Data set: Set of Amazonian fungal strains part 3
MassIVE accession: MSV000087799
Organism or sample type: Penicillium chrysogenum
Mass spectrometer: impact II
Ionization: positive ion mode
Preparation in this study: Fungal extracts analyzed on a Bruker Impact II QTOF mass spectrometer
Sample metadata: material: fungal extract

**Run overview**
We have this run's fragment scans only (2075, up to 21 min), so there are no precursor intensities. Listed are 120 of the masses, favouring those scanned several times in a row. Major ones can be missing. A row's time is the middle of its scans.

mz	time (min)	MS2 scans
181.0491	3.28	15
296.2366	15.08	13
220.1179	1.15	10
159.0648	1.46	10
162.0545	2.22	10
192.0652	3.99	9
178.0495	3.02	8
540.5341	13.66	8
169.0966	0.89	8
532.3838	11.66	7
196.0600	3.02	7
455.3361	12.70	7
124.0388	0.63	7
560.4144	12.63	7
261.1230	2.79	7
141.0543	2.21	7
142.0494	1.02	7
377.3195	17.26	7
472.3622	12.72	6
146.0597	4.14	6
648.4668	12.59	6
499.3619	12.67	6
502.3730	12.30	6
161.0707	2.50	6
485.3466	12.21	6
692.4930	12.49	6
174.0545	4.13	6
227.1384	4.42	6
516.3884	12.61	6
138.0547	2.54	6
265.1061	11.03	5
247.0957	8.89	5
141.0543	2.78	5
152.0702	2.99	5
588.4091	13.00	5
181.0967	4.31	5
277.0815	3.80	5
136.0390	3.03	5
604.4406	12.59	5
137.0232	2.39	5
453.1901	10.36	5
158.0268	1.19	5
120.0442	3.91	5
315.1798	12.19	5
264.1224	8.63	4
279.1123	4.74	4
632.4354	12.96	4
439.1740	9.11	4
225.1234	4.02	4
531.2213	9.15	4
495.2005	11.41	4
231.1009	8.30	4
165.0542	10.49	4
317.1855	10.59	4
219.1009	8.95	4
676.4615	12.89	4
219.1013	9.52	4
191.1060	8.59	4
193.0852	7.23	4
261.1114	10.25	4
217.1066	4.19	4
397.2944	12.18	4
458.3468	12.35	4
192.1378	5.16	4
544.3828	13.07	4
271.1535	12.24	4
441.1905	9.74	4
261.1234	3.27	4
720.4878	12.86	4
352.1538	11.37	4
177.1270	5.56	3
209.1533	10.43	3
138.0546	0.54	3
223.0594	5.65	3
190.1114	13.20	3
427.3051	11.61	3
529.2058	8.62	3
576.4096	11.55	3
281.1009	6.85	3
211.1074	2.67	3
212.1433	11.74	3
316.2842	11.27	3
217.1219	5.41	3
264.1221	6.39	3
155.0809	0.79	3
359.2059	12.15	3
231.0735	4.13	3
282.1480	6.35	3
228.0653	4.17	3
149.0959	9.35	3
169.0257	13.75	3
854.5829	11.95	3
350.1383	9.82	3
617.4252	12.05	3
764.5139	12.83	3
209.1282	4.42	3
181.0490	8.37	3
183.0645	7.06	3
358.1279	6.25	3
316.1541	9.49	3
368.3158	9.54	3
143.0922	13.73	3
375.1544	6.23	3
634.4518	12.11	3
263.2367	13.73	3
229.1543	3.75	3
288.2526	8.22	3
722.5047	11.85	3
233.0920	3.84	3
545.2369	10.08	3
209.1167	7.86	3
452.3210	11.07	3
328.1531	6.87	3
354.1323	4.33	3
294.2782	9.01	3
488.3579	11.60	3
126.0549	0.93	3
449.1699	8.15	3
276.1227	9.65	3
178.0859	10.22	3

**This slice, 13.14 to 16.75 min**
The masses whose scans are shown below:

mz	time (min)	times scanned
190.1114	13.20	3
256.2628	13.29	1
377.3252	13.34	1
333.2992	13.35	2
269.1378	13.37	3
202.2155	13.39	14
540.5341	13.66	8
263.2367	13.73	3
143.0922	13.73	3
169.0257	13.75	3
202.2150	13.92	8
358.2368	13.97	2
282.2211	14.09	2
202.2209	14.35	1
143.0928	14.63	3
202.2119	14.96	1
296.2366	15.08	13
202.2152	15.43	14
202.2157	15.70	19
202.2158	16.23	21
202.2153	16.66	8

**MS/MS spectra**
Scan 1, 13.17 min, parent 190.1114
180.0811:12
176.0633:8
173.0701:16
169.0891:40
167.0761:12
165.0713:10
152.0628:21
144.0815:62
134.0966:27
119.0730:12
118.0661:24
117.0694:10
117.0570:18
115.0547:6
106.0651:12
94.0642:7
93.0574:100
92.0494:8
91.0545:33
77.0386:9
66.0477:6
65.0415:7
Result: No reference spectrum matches. No confident formula. Low-mass fragments fit 144.0815 C10H10N+, 134.0966 C9H12N+, 118.0661 C8H8N+, 117.0694 C9H9+, 115.0547 C9H7+.

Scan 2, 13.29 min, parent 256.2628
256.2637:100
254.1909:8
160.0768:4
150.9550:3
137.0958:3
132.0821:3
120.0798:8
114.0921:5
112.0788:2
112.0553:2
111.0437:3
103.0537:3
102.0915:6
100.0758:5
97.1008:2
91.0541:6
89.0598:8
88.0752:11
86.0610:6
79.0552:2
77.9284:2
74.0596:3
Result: Tentative composition C16H34NO+.

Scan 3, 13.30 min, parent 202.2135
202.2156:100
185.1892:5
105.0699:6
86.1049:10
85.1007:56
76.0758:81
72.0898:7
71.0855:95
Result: Likely formula C12H27NO ([M+H]+, ion C12H28NO+). (p = 0.88).
Peak assignments: m/z 202.2156 precursor; m/z 185.1892 C12H25O+; m/z 85.1007 C6H13+; m/z 76.0758 C3H10NO+; m/z 71.0855 C5H11+

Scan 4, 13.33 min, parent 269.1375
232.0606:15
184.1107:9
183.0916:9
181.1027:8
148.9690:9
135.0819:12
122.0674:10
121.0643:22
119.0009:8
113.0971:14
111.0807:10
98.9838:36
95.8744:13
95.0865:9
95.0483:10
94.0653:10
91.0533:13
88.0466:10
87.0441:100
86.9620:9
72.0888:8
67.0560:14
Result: Tentative composition C14H21O5+. (p = 0.87).
Peak assignments: m/z 121.0643 C8H9O+; m/z 113.0971 C7H13O+; m/z 111.0807 C7H11O+; m/z 95.0865 C7H11+; m/z 95.0483 C6H7O+; m/z 87.0441 C4H7O2+

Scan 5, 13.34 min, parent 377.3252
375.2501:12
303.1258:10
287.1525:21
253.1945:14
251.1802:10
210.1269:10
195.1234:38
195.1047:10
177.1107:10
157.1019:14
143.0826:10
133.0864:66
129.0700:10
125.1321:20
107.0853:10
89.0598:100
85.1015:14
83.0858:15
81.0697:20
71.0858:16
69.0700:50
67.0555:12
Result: Tentative composition C21H45O5+. (p = 0.65).
Candidates for C21H44O5 [M+H]+, with the chance of each: 2-[2-[2-(2-tridecoxyethoxy)ethoxy]ethoxy]ethanol, CCCCCCCCCCCCCOCCOCCOCCOCCO 0.38; 2-[2-[2-(2-tridecan-7-yloxyethoxy)ethoxy]ethoxy]ethanol, CCCCCCC(CCCCCC)OCCOCCOCCOCCO 0.04; 2-[2-[2-[2-(11-methyldodecoxy)ethoxy]ethoxy]ethoxy]ethanol, CC(C)CCCCCCCCCCOCCOCCOCCOCCO 0.04; 2-[2-[2-(2-tridecan-6-yloxyethoxy)ethoxy]ethoxy]ethanol, CCCCCCCC(CCCCC)OCCOCCOCCOCCO 0.03; 2-[2-[2-(2-tridecan-5-yloxyethoxy)ethoxy]ethoxy]ethanol, CCCCCCCCC(CCCC)OCCOCCOCCOCCO 0.03; other 0.48
Peak assignments: m/z 195.1234 C8H19O5+; m/z 125.1321 C9H17+; m/z 107.0853 C8H11+; m/z 85.1015 C6H13+; m/z 83.0858 C6H11+; m/z 81.0697 C6H9+; m/z 71.0858 C5H11+; m/z 69.0700 C5H9+

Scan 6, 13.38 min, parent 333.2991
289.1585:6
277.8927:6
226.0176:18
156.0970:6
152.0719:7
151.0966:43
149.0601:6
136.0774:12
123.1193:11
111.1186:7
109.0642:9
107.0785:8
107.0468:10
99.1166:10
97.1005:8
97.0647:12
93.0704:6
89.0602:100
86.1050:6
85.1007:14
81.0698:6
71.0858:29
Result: Likely formula C19H40O4 ([M+H]+, ion C19H41O4+). (p = 0.90).
Candidates for C19H40O4 [M+H]+, with the chance of each: 2-[2-(2-tridecoxyethoxy)ethoxy]ethanol, CCCCCCCCCCCCCOCCOCCOCCO 0.45; other 0.55
Peak assignments: m/z 151.0966 C6H15O4+; m/z 109.0642 C7H9O+; m/z 99.1166 C7H15+; m/z 97.1005 C7H13+; m/z 97.0647 C6H9O+; m/z 93.0704 C7H9+; m/z 85.1007 C6H13+; m/z 81.0698 C6H9+; m/z 71.0858 C5H11+

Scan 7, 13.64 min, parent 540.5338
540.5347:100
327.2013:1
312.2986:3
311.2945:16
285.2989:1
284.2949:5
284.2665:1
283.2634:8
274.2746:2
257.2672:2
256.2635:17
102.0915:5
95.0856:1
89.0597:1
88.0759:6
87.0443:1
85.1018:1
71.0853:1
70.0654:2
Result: Ion formula C34H70NO3+; adduct and structure open. (p = 0.99).
Peak assignments: m/z 540.5347 precursor; m/z 311.2945 C20H39O2+; m/z 284.2949 C18H38NO+; m/z 283.2634 C18H35O2+; m/z 274.2746 C16H36NO2+; m/z 256.2635 C16H34NO+; m/z 102.0915 C5H12NO+; m/z 95.0856 C7H11+; m/z 88.0759 C4H10NO+; m/z 87.0443 C4H7O2+; m/z 85.1018 C6H13+; m/z 71.0853 C5H11+; m/z 70.0654 C4H8N+

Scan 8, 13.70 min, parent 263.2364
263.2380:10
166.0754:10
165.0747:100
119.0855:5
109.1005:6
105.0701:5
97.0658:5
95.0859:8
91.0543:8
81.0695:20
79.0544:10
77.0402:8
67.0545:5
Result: Tentative composition C18H31O+. This spectrum alone may not be enough to confirm it. Some main peaks are unassigned, so the spectrum may be mixed.

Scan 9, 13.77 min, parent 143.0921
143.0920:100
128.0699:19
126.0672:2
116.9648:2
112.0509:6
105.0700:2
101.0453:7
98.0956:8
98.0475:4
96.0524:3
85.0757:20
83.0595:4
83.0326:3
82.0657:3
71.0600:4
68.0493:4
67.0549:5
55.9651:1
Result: Likely formula C5H10N4O ([M+H]+, ion C5H11N4O+). (p = 0.91).
Candidates for C5H10N4O [M+H]+, with the chance of each: 4-amino-3-propan-2-yl-1H-1,2,4-triazol-5-one, CC(C)c1n[nH]c(=O)n1N 0.26; 2-amino-5-propan-2-yl-4H-1,2,4-triazol-3-one, CC(C)c1nn(N)c(=O)[nH]1 0.15; 3-amino-2-(methyliminomethyl)prop-2-enehydrazide, CN=CC(=CN)C(=O)NN 0.07; other 0.52
Peak assignments: m/z 143.0920 precursor; m/z 126.0672 C5H8N3O+; m/z 112.0509 C4H6N3O+; m/z 85.0757 C4H9N2+; m/z 83.0595 C4H7N2+; m/z 71.0600 C3H7N2+; m/z 68.0493 C4H6N+

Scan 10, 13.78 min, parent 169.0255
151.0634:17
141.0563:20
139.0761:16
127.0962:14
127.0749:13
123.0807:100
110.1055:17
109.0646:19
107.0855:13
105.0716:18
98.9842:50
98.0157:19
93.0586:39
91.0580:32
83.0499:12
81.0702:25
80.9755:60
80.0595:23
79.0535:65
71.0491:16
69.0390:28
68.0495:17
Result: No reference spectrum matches. No confident formula. Losses from the precursor: H3PO4 to 71.0491.

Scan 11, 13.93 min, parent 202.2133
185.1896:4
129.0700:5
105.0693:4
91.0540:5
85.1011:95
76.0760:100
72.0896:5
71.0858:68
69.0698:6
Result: Likely formula C12H27NO ([M+H]+, ion C12H28NO+). (p = 0.87).
Peak assignments: m/z 185.1896 C12H25O+; m/z 85.1011 C6H13+; m/z 76.0760 C3H10NO+; m/z 71.0858 C5H11+; m/z 69.0698 C5H9+

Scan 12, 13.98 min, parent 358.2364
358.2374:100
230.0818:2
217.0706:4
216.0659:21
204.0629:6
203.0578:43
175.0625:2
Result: Likely formula C22H31NO3 ([M+H]+, ion C22H32NO3+). (p = 0.93).
Peak assignments: m/z 358.2374 precursor; m/z 230.0818 C13H12NO3+; m/z 216.0659 C12H10NO3+; m/z 203.0578 C11H9NO3+•

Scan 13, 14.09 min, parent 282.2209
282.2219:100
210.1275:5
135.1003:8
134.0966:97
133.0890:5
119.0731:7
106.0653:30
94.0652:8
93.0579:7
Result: [M+H]+ of C20H27N; best candidate, uncertain: N-phenyl-4-(2,4,4-trimethylpentan-2-yl)aniline, CC(C)(C)CC(C)(C)c1ccc(Nc2ccccc2)cc1. (p = 0.55). Likely class: Benzene and substituted derivatives.
Candidates for C20H27N [M+H]+, with the chance of each: N-phenyl-4-(2,4,4-trimethylpentan-2-yl)aniline, CC(C)(C)CC(C)(C)c1ccc(Nc2ccccc2)cc1 0.55; DBDPA, CC(C)(C)c1ccc(Nc2ccc(C(C)(C)C)cc2)cc1 0.10; 4-(2-methylheptan-2-yl)-N-phenylaniline, CCCCCC(C)(C)c1ccc(Nc2ccccc2)cc1 0.06; other 0.29
Peak assignments: m/z 282.2219 precursor; m/z 210.1275 C15H16N+; m/z 134.0966 C9H12N+; m/z 106.0653 C7H8N+; m/z 94.0652 C6H8N+

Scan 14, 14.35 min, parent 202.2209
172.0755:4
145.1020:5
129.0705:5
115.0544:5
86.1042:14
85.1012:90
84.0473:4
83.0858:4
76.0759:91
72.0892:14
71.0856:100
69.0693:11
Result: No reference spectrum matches. No confident formula.

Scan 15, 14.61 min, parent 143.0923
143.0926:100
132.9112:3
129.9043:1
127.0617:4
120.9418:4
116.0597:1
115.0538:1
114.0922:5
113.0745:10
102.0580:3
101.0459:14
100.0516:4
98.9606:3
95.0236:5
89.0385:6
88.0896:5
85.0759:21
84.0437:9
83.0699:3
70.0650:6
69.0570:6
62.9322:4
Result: Tentative composition C5H11N4O+. (p = 0.56).
Peak assignments: m/z 143.0926 precursor; m/z 127.0617 C4H7N4O+; m/z 100.0516 C3H6N3O+; m/z 85.0759 C4H9N2+; m/z 84.0437 C4H6NO+; m/z 70.0650 C4H8N+

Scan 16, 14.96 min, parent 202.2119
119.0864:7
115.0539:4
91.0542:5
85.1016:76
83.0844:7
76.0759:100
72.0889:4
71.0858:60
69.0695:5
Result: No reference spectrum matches. No confident formula.

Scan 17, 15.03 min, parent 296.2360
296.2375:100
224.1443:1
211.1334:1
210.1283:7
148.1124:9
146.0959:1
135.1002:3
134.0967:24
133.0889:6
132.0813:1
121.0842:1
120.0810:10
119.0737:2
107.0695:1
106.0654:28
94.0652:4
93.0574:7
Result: Likely formula C21H29N ([M+H]+, ion C21H30N+). (p = 0.90).
Peak assignments: m/z 296.2375 precursor; m/z 224.1443 C16H18N+; m/z 210.1283 C15H16N+; m/z 148.1124 C10H14N+; m/z 146.0959 C10H12N+; m/z 134.0967 C9H12N+; m/z 133.0889 C9H11N+•; m/z 132.0813 C9H10N+; m/z 120.0810 C8H10N+; m/z 106.0654 C7H8N+; m/z 94.0652 C6H8N+; m/z 93.0574 C6H7N+•

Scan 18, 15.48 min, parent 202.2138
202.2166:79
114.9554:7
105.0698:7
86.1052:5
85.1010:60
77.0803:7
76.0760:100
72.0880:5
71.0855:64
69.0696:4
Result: Likely formula C12H27NO ([M+H]+, ion C12H28NO+). (p = 0.87).
Peak assignments: m/z 202.2166 precursor; m/z 85.1010 C6H13+; m/z 76.0760 C3H10NO+; m/z 71.0855 C5H11+; m/z 69.0696 C5H9+

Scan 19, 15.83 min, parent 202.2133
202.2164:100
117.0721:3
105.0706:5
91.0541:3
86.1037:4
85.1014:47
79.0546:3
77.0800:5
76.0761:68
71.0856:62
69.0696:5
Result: Likely formula C12H27NO ([M+H]+, ion C12H28NO+). (p = 0.87).
Peak assignments: m/z 202.2164 precursor; m/z 85.1014 C6H13+; m/z 76.0761 C3H10NO+; m/z 71.0856 C5H11+; m/z 69.0696 C5H9+

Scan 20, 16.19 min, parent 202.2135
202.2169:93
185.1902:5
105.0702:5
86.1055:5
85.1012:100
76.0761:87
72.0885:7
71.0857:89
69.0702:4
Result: Likely formula C12H27NO ([M+H]+, ion C12H28NO+). (p = 0.87).
Peak assignments: m/z 202.2169 precursor; m/z 185.1902 C12H25O+; m/z 85.1012 C6H13+; m/z 76.0761 C3H10NO+; m/z 71.0857 C5H11+; m/z 69.0702 C5H9+

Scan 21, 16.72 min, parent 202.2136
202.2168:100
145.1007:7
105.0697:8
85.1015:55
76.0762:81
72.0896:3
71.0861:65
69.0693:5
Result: Likely formula C12H27NO ([M+H]+, ion C12H28NO+). (p = 0.86).
Peak assignments: m/z 202.2168 precursor; m/z 85.1015 C6H13+; m/z 76.0762 C3H10NO+; m/z 71.0861 C5H11+; m/z 69.0693 C5H9+

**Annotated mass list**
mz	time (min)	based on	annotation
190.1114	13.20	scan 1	unknown
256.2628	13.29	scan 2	tentatively C16H34NO+
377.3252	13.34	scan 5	tentatively C21H45O5+
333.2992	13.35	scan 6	probably C19H40O4 [M+H]+
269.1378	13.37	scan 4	tentatively C14H21O5+
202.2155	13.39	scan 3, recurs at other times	probably C12H27NO [M+H]+ (perhaps background, or a peak's tail)
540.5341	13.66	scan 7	C34H70NO3+
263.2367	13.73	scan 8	tentatively C18H31O+ (the spectrum may be mixed)
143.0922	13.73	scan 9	probably C5H10N4O [M+H]+
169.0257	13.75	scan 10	unknown
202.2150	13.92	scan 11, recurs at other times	probably C12H27NO [M+H]+ (perhaps background, or a peak's tail)
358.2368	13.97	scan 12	probably C22H31NO3 [M+H]+
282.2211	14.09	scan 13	tentatively N-phenyl-4-(2,4,4-trimethylpentan-2-yl)aniline, C20H27N [M+H]+, usually a lab contaminant
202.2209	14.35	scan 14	unknown
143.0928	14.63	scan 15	tentatively C5H11N4O+
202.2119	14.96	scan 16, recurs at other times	unknown (perhaps background, or a peak's tail)
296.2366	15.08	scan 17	probably C21H29N [M+H]+
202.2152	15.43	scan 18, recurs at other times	probably C12H27NO [M+H]+ (perhaps background, or a peak's tail)
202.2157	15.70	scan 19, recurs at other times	probably C12H27NO [M+H]+ (perhaps background, or a peak's tail)
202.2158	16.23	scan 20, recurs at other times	probably C12H27NO [M+H]+ (perhaps background, or a peak's tail)
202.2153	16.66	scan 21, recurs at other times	probably C12H27NO [M+H]+ (perhaps background, or a peak's tail)